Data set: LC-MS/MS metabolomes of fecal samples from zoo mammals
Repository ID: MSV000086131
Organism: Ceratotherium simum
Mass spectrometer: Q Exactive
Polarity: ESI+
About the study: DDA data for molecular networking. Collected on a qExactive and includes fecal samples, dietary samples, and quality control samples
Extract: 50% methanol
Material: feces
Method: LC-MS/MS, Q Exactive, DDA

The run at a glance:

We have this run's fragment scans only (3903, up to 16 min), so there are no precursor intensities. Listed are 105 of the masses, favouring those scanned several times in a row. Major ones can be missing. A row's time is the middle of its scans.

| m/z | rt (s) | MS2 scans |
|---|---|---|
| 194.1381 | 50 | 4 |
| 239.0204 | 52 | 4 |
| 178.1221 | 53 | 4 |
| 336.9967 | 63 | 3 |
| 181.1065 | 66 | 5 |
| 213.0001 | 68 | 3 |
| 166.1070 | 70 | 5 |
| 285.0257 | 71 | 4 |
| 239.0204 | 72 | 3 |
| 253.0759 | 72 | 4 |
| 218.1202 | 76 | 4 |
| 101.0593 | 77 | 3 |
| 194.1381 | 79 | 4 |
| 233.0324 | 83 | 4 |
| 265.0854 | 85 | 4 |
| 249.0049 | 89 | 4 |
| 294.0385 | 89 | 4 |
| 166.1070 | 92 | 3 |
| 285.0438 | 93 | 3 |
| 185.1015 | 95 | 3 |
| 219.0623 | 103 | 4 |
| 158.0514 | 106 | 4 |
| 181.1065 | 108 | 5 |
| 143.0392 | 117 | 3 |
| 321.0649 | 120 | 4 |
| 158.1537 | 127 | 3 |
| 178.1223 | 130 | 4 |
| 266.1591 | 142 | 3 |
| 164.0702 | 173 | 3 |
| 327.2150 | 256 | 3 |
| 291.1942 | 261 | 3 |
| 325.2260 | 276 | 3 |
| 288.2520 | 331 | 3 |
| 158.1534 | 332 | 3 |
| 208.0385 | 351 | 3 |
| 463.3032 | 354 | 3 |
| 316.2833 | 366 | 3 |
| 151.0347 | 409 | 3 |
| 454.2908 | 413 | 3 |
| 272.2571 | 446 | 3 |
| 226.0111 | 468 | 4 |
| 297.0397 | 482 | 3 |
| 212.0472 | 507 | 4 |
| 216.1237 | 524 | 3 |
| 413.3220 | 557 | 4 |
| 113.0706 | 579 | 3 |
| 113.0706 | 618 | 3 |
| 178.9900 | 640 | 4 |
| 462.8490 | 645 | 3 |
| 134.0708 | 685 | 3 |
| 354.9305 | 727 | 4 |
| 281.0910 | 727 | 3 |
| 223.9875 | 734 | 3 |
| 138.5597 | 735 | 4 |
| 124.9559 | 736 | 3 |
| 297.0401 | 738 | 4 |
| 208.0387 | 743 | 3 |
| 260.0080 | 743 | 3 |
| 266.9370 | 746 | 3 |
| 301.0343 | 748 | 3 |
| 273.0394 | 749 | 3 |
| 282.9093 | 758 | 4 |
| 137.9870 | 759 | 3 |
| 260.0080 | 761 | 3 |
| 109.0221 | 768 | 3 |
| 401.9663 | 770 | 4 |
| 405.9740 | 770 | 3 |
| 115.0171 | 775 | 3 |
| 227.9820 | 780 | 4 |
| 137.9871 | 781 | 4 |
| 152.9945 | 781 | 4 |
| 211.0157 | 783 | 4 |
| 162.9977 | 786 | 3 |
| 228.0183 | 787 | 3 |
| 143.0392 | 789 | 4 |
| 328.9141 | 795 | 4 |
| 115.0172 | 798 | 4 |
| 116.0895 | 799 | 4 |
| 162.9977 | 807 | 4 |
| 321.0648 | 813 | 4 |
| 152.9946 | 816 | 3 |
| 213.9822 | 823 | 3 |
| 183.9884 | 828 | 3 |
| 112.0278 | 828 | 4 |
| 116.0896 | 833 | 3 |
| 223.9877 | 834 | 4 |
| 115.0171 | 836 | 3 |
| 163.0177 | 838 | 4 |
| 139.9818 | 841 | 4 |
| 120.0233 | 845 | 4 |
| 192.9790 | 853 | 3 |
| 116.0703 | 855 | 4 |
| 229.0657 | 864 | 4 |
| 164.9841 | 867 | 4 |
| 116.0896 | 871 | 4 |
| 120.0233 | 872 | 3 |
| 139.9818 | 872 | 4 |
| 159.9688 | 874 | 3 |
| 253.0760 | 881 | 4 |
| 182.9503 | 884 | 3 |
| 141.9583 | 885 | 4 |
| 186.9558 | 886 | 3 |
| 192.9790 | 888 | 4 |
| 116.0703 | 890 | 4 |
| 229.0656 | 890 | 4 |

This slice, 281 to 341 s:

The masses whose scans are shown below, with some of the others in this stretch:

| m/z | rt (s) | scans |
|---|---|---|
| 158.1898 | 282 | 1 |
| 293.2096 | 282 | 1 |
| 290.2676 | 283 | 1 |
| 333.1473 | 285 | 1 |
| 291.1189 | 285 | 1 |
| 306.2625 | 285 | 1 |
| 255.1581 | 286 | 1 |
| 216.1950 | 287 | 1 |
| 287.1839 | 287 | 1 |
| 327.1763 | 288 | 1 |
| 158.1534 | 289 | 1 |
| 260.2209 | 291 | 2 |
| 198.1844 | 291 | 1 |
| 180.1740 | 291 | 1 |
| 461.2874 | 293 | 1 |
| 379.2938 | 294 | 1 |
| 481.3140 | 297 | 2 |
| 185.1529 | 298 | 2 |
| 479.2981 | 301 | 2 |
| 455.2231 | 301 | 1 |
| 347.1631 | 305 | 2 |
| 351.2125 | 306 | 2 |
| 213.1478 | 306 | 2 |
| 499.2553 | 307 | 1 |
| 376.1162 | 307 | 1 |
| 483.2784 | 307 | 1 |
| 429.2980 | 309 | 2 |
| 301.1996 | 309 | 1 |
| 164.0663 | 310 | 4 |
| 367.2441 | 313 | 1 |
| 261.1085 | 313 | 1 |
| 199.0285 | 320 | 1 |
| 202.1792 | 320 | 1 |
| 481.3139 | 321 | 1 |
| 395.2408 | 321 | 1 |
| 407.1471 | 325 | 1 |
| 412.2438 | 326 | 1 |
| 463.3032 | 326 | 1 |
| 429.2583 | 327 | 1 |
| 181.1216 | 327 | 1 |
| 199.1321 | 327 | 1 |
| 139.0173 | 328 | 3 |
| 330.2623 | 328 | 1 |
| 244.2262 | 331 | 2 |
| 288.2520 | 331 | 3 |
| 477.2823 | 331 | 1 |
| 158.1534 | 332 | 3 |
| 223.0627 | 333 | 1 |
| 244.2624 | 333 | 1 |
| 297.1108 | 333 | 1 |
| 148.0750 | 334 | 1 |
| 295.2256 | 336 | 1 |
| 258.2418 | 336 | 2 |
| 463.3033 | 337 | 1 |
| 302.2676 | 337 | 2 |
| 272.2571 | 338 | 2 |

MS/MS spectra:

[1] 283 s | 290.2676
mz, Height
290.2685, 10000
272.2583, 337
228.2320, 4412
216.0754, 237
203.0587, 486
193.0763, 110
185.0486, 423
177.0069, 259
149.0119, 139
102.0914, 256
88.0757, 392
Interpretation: Likely 2-[decyl-[2-(2-hydroxyethoxy)ethyl]amino]ethanol, CCCCCCCCCCN(CCO)CCOCCO or a close isomer (C16H35NO3, [M+H]+). Class: Organonitrogen compounds.
Peaks: 88.0757 C4H10NO+; 102.0914 C5H12NO+; 228.2320 C14H30NO+ (loss of C2H6O2); 272.2583 C16H34NO2+ (loss of H2O); 290.2685 C16H36NO3+ (precursor)

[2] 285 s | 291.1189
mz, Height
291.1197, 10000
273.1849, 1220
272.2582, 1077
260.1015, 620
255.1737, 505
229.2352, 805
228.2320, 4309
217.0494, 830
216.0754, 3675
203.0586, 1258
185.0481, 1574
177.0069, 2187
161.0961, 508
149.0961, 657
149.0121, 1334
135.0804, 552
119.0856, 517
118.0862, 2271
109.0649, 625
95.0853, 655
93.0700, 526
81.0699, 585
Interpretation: Tentative composition C14H20NaO5+.

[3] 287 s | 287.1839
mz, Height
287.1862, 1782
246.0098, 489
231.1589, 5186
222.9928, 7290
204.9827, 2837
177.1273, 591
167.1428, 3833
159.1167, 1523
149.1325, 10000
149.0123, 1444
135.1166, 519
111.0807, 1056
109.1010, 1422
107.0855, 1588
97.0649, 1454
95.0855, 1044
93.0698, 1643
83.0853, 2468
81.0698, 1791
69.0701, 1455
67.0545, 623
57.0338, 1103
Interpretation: Tentative composition C15H27O5+.
Structure candidates for C15H26O5 [M+H]+, most likely first: 12-(oxiran-2-ylmethoxy)-12-oxododecanoic acid, O=C(O)CCCCCCCCCCC(=O)OCC1CO1 (0.07); O=C1CCCCCCCCCCC(=O)OC(CO)CO1 (in silico) (0.05); something else (0.88)
Peaks: 57.0338 C3H5O+; 67.0545 C5H7+; 69.0701 C5H9+; 81.0698 C6H9+; 83.0853 C6H11+; 93.0698 C7H9+; 95.0855 C7H11+; 97.0649 C6H9O+; 107.0855 C8H11+; 109.1010 C8H13+; 111.0807 C7H11O+; 135.1166 C10H15+; 149.1325 C11H17+; 159.1167 C12H15+; 167.1428 C11H19O+; 177.1273 C12H17O+; 231.1589 C12H23O4+ (loss of C3H4O); 287.1862 C15H27O5+ (precursor)

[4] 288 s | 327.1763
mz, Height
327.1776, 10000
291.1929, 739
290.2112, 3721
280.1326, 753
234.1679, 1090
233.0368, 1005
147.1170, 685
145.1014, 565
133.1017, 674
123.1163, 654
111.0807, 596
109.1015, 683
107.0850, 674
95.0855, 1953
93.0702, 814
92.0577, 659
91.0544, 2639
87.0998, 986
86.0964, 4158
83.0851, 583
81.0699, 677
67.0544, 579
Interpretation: Low-mass fragments fit 147.1170 C11H15+, 145.1014 C11H13+, 133.1017 C10H13+, 123.1163 C9H15+, 111.0807 C7H11O+, 109.1015 C8H13+, 107.0850 C8H11+, 95.0855 C7H11+, 93.0702 C7H9+, 91.0544 C7H7+, 86.0964 C5H12N+, 83.0851 C6H11+, 81.0699 C6H9+, 67.0544 C5H7+. Often a marker: 91.0544 (benzyl or tropylium), 86.0964 (leucine or isoleucine immonium); isomers are possible. Formula: undetermined. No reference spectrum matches.

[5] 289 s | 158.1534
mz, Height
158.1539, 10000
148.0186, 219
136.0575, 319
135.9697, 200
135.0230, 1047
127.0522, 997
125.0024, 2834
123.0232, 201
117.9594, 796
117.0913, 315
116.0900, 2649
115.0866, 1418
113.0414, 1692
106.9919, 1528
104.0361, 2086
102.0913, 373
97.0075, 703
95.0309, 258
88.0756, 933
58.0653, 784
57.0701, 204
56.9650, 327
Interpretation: Tentative composition C9H20NO+. Possibly formed in the source. Much of the strong signal is not assigned to this ion.

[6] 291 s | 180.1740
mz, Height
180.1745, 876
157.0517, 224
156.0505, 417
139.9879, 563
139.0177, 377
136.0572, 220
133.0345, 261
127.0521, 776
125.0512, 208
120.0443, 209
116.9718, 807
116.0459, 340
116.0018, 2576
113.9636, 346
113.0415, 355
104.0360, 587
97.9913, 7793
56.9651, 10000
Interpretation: Tentative composition C12H22N+. This ion alone may not settle the call. Much of the strong signal is not assigned to this ion.

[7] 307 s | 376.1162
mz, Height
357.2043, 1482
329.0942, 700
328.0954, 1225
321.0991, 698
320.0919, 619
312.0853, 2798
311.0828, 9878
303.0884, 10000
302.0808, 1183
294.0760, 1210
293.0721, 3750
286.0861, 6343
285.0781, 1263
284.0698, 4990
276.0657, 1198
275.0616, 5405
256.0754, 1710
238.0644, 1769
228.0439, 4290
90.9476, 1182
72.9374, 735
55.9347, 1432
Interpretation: Reads as iron adduct ion (FeC12H31NO6Cl+).

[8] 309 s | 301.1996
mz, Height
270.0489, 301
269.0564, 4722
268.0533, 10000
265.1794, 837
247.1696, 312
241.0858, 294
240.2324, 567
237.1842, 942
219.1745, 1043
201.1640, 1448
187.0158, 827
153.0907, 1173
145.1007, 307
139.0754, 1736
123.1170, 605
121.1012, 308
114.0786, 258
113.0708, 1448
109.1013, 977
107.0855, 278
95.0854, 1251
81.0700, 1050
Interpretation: Ion formula C16H29O5+; adduct and structure open. A better scan would help confirm this. Much of the strong signal is not assigned to this ion.

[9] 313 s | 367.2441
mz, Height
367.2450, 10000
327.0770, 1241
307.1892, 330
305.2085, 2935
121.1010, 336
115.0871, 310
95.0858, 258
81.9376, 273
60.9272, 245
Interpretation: Tentative composition C19H36NaO5+.
Structure candidates for C19H36O5 [M+Na]+, most likely first: bempedoic acid, CC(C)(CCCCCC(O)CCCCCC(C)(C)C(=O)O)C(=O)O (0.10); something else (0.90)
Peaks: 95.0858 C7H11+; 121.1010 C9H13+; 305.2085 C17H30NaO3+ (loss of C2H6O2); 367.2450 C19H36NaO5+ (precursor)

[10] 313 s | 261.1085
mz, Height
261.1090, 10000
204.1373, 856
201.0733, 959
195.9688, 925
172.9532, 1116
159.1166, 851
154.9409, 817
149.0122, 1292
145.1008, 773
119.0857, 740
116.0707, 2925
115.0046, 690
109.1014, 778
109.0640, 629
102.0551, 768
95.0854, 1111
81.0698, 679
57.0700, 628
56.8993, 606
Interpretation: Tentative composition C13H18NaO4+. This spectrum alone may not be enough to confirm it.

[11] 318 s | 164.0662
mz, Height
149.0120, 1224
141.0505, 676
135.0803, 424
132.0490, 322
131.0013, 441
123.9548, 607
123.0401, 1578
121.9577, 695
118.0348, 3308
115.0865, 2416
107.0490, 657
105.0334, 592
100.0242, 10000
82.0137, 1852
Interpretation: Formula: undetermined. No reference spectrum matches.

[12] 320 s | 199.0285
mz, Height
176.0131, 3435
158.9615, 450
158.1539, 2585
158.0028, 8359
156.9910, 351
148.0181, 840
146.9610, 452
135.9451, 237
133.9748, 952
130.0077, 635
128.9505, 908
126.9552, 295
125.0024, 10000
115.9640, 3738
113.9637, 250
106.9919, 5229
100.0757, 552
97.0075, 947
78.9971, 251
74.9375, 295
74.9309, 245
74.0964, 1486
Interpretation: Formula: undetermined. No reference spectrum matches.

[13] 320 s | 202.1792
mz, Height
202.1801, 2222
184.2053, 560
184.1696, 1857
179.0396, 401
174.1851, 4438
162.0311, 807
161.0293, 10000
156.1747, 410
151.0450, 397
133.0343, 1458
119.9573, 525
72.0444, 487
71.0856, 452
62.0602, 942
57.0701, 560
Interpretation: C11H24NO2+; most likely C11H23NO2 as [M+H]+. No structure assigned.

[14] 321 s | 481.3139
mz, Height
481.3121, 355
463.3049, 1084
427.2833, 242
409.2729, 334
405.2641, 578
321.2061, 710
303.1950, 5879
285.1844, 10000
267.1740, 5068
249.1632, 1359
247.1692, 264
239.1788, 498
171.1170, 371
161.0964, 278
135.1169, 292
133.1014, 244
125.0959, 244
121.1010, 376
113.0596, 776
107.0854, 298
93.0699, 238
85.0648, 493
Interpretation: C27H45O7+; most likely C27H44O7 as [M+H]+. No structure assigned. Much of the strong signal is not assigned to this ion.

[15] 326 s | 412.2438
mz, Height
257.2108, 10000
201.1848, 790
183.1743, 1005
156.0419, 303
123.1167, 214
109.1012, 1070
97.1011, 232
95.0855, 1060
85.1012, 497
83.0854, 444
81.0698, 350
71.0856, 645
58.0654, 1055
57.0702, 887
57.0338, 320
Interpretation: Formula candidates: C18H39NO7P+ 0.70. Top candidate: [M+H]+ of C18H38NO7P. Assuming C18H39NO7P+: peaks explained: 257.2108 C15H29O3+, 201.1848 C12H25O2+, 183.1743 C12H23O+, 109.1012 C8H13+, 95.0855 C7H11+, 85.1012 C6H13+, 83.0854 C6H11+, 71.0856 C5H11+, 58.0654 C3H8N+, 57.0702 C4H9+. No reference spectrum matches.

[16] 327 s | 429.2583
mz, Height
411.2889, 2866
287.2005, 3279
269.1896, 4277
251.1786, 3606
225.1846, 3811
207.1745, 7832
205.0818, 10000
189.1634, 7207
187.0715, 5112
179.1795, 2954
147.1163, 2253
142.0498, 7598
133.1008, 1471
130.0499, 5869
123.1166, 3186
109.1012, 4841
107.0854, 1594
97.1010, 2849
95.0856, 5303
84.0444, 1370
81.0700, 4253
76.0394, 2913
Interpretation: C24H38NaO5+; most likely C24H38O5 as [M+Na]+. No structure assigned. A better scan would help confirm this.
Structure candidates for C24H38O5 [M+Na]+, most likely first: 3-alpha-7-beta-12-keto, CC(CCC(=O)O)C1CCC2C3C(O)CC4CC(O)CCC4(C)C3CC(=O)C12C (0.11); something else (0.89)
Peaks: 81.0700 C6H9+; 95.0856 C7H11+; 97.1010 C7H13+; 107.0854 C8H11+; 109.1012 C8H13+; 123.1166 C9H15+; 133.1008 C10H13+; 147.1163 C11H15+; 179.1795 C13H23+; 189.1634 C14H21+; 207.1745 C14H23O+; 225.1846 C14H25O2+; 269.1896 C19H25O+; 287.2005 C19H27O2+

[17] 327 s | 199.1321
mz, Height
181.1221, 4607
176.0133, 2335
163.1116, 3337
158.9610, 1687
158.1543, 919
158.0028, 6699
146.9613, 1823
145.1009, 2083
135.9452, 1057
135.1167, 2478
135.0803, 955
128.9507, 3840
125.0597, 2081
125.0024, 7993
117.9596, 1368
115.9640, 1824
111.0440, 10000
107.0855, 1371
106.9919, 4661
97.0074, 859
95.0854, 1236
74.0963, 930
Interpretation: C11H19O3+; most likely C11H18O3 as [M+H]+. No structure assigned. Much of the strong signal is not assigned to this ion.

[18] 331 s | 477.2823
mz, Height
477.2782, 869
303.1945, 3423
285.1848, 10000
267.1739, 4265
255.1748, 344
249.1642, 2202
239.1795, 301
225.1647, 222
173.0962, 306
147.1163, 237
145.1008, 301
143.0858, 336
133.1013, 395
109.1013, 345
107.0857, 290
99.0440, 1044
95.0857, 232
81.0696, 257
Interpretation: C27H41O7+; most likely C27H40O7 as [M+H]+. No structure assigned. Class: Steroids and steroid derivatives.
Peaks: 99.0440 C5H7O2+; 249.1642 C19H21+; 267.1739 C19H23O+; 285.1848 C19H25O2+; 303.1945 C19H27O3+

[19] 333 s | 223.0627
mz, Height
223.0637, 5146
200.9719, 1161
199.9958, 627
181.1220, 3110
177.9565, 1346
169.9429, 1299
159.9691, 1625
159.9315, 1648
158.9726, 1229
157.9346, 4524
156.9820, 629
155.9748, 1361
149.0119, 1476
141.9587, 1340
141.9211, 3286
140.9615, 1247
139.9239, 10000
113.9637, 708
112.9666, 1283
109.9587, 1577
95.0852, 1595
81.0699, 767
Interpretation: Likely inorganic or metal-containing ion. A better scan would help confirm this.

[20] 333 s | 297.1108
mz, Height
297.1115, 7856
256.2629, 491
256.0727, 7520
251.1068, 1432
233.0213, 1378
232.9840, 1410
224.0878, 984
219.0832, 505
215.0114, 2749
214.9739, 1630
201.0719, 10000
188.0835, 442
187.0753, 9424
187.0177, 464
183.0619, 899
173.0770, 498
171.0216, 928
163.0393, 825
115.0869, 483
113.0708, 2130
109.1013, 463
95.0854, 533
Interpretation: Neutral losses: CH2O2 to 251.1068. Low-mass fragments fit 113.0708 C5H9N2O+, 95.0854 C7H11+. Formula: undetermined. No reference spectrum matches.

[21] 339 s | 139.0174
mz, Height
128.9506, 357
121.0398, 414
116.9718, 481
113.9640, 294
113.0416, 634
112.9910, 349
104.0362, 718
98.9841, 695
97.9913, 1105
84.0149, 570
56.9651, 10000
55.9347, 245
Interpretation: Reads as calcium adduct ion (CaC4H7N2O+).

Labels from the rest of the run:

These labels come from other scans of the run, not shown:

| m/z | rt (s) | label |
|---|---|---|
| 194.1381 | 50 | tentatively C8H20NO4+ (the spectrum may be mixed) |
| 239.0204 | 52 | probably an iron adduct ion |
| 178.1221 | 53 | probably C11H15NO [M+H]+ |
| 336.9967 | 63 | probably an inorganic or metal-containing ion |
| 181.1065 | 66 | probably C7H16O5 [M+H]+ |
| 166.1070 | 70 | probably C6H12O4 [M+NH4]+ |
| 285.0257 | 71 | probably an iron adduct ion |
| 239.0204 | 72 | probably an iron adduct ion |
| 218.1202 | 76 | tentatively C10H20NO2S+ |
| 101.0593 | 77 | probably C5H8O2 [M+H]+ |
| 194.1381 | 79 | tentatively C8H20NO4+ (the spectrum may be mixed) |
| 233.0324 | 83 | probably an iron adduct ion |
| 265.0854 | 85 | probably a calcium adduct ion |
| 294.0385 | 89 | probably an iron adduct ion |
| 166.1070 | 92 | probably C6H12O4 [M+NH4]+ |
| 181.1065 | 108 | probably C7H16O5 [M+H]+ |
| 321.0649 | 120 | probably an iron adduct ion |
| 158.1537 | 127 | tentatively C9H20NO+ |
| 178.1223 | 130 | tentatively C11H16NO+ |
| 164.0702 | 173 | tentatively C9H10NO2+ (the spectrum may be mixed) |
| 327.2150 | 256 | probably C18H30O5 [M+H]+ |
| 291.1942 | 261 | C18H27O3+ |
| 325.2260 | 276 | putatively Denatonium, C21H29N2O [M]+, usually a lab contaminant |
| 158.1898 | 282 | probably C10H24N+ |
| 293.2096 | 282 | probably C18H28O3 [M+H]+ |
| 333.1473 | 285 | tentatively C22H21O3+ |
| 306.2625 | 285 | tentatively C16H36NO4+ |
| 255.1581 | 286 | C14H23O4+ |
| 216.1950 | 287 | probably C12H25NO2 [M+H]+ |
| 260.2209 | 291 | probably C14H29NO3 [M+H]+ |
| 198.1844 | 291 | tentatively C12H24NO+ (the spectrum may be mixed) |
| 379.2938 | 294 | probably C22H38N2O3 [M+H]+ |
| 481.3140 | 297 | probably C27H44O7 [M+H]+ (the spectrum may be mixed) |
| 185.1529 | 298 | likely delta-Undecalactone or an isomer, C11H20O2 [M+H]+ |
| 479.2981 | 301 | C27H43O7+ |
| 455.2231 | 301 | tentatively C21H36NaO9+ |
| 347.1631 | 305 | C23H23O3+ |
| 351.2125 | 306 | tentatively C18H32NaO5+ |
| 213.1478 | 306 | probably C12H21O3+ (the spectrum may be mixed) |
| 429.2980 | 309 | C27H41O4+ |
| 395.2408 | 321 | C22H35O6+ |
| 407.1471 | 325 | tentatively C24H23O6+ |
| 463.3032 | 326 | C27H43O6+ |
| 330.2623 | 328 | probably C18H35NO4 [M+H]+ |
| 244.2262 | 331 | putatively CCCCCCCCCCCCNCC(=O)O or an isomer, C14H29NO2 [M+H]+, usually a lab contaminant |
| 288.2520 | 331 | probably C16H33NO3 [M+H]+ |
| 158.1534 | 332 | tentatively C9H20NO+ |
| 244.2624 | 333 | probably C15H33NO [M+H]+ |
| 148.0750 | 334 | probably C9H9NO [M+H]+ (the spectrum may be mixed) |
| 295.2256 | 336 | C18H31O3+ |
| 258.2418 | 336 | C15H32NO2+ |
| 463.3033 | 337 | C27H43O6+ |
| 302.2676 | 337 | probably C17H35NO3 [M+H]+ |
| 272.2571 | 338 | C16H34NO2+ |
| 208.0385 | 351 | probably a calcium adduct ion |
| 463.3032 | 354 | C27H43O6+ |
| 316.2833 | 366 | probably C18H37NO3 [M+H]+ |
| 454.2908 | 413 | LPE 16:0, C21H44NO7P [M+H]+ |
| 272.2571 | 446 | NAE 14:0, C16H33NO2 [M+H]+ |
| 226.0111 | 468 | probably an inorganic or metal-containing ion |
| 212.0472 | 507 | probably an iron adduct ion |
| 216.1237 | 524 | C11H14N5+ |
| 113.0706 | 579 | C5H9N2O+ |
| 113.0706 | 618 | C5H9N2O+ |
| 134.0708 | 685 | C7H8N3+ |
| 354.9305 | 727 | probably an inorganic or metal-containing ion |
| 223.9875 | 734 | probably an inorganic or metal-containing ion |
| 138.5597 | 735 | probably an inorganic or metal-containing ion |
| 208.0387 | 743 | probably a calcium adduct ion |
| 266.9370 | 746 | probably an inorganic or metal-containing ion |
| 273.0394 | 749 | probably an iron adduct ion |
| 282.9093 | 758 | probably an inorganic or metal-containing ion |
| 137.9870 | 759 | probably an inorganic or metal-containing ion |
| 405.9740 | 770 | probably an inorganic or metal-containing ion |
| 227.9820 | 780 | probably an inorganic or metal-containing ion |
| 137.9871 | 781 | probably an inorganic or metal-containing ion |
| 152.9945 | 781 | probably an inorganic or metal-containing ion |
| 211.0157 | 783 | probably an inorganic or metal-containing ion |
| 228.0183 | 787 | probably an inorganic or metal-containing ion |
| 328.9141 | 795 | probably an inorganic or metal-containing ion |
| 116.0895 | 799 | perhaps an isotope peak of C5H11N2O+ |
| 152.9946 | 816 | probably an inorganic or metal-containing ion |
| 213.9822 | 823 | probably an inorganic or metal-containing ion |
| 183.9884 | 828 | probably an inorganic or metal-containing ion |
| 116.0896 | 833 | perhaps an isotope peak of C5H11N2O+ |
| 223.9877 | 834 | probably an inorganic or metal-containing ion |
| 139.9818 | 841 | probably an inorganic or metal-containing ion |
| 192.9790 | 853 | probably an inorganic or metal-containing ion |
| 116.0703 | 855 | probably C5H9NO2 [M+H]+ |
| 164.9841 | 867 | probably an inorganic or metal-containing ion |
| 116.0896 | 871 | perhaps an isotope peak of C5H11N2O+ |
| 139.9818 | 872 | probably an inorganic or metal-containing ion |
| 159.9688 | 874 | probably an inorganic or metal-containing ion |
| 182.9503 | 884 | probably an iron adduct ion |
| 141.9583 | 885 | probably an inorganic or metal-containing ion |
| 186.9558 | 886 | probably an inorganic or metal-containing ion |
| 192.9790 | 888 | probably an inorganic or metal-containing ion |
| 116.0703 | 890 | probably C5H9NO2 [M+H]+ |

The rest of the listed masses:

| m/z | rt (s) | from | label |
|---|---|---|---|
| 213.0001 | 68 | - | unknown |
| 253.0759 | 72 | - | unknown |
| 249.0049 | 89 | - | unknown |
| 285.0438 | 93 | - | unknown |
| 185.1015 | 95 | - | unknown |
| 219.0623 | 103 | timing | probably [M+K]+ of the molecule that gives 181.1065 (C7H16O5) |
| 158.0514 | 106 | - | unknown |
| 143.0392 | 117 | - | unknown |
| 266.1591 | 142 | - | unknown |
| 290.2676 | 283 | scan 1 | likely 2-[decyl-[2-(2-hydroxyethoxy)ethyl]amino]ethanol or an isomer, C16H35NO3 [M+H]+, usually a lab contaminant |
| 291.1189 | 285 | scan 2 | tentatively C14H20NaO5+ |
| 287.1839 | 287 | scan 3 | tentatively C15H27O5+ |
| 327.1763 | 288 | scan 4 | unknown |
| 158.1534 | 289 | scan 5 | tentatively C9H20NO+ (the spectrum may be mixed) |
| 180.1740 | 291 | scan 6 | tentatively C12H22N+ (the spectrum may be mixed) |
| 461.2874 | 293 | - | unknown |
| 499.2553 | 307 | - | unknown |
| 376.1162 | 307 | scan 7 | probably an iron adduct ion |
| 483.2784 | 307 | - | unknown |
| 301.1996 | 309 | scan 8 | probably C16H29O5+ (the spectrum may be mixed) |
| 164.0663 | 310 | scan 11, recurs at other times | unknown (perhaps background, or a peak's tail) |
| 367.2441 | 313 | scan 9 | tentatively C19H36NaO5+ |
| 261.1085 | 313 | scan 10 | tentatively C13H18NaO4+ |
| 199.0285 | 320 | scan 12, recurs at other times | unknown (perhaps background, or a peak's tail) |
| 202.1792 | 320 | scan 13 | probably C11H23NO2 [M+H]+ |
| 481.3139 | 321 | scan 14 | probably C27H44O7 [M+H]+ (the spectrum may be mixed) |
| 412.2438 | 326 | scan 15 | unknown |
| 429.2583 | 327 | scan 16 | probably C24H38O5 [M+Na]+ |
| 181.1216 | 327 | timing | probably [M+H-H2O]+ of the molecule that gives 199.1321 (C11H18O3) |
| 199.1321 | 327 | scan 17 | probably C11H18O3 [M+H]+ (the spectrum may be mixed) |
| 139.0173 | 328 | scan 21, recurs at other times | probably a calcium adduct ion (perhaps background, or a peak's tail) |
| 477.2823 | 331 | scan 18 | probably C27H40O7 [M+H]+ |
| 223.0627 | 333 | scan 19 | probably an inorganic or metal-containing ion |
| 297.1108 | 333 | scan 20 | unknown |
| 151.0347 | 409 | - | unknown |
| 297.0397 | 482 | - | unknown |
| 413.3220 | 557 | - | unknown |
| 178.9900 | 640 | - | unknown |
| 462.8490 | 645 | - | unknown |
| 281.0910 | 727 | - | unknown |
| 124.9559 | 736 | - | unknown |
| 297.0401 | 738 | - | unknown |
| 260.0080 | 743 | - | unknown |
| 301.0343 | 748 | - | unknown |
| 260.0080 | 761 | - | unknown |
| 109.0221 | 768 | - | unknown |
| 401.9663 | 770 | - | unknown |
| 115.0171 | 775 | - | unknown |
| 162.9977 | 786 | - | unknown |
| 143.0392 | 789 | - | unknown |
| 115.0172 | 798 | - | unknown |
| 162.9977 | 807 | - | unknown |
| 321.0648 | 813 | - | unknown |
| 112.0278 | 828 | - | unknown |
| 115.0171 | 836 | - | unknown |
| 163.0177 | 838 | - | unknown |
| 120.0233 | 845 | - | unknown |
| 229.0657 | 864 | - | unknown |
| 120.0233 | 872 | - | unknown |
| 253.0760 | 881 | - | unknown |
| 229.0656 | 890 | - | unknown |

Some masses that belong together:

- At 108 s, 2 masses probably come from one molecule, C7H16O5: 181.1065 [M+H]+ and 219.0623 [M+K]+.
- At 327 s, 2 masses probably come from one molecule, C11H18O3: 199.1321 [M+H]+ and 181.1216 [M+H-H2O]+.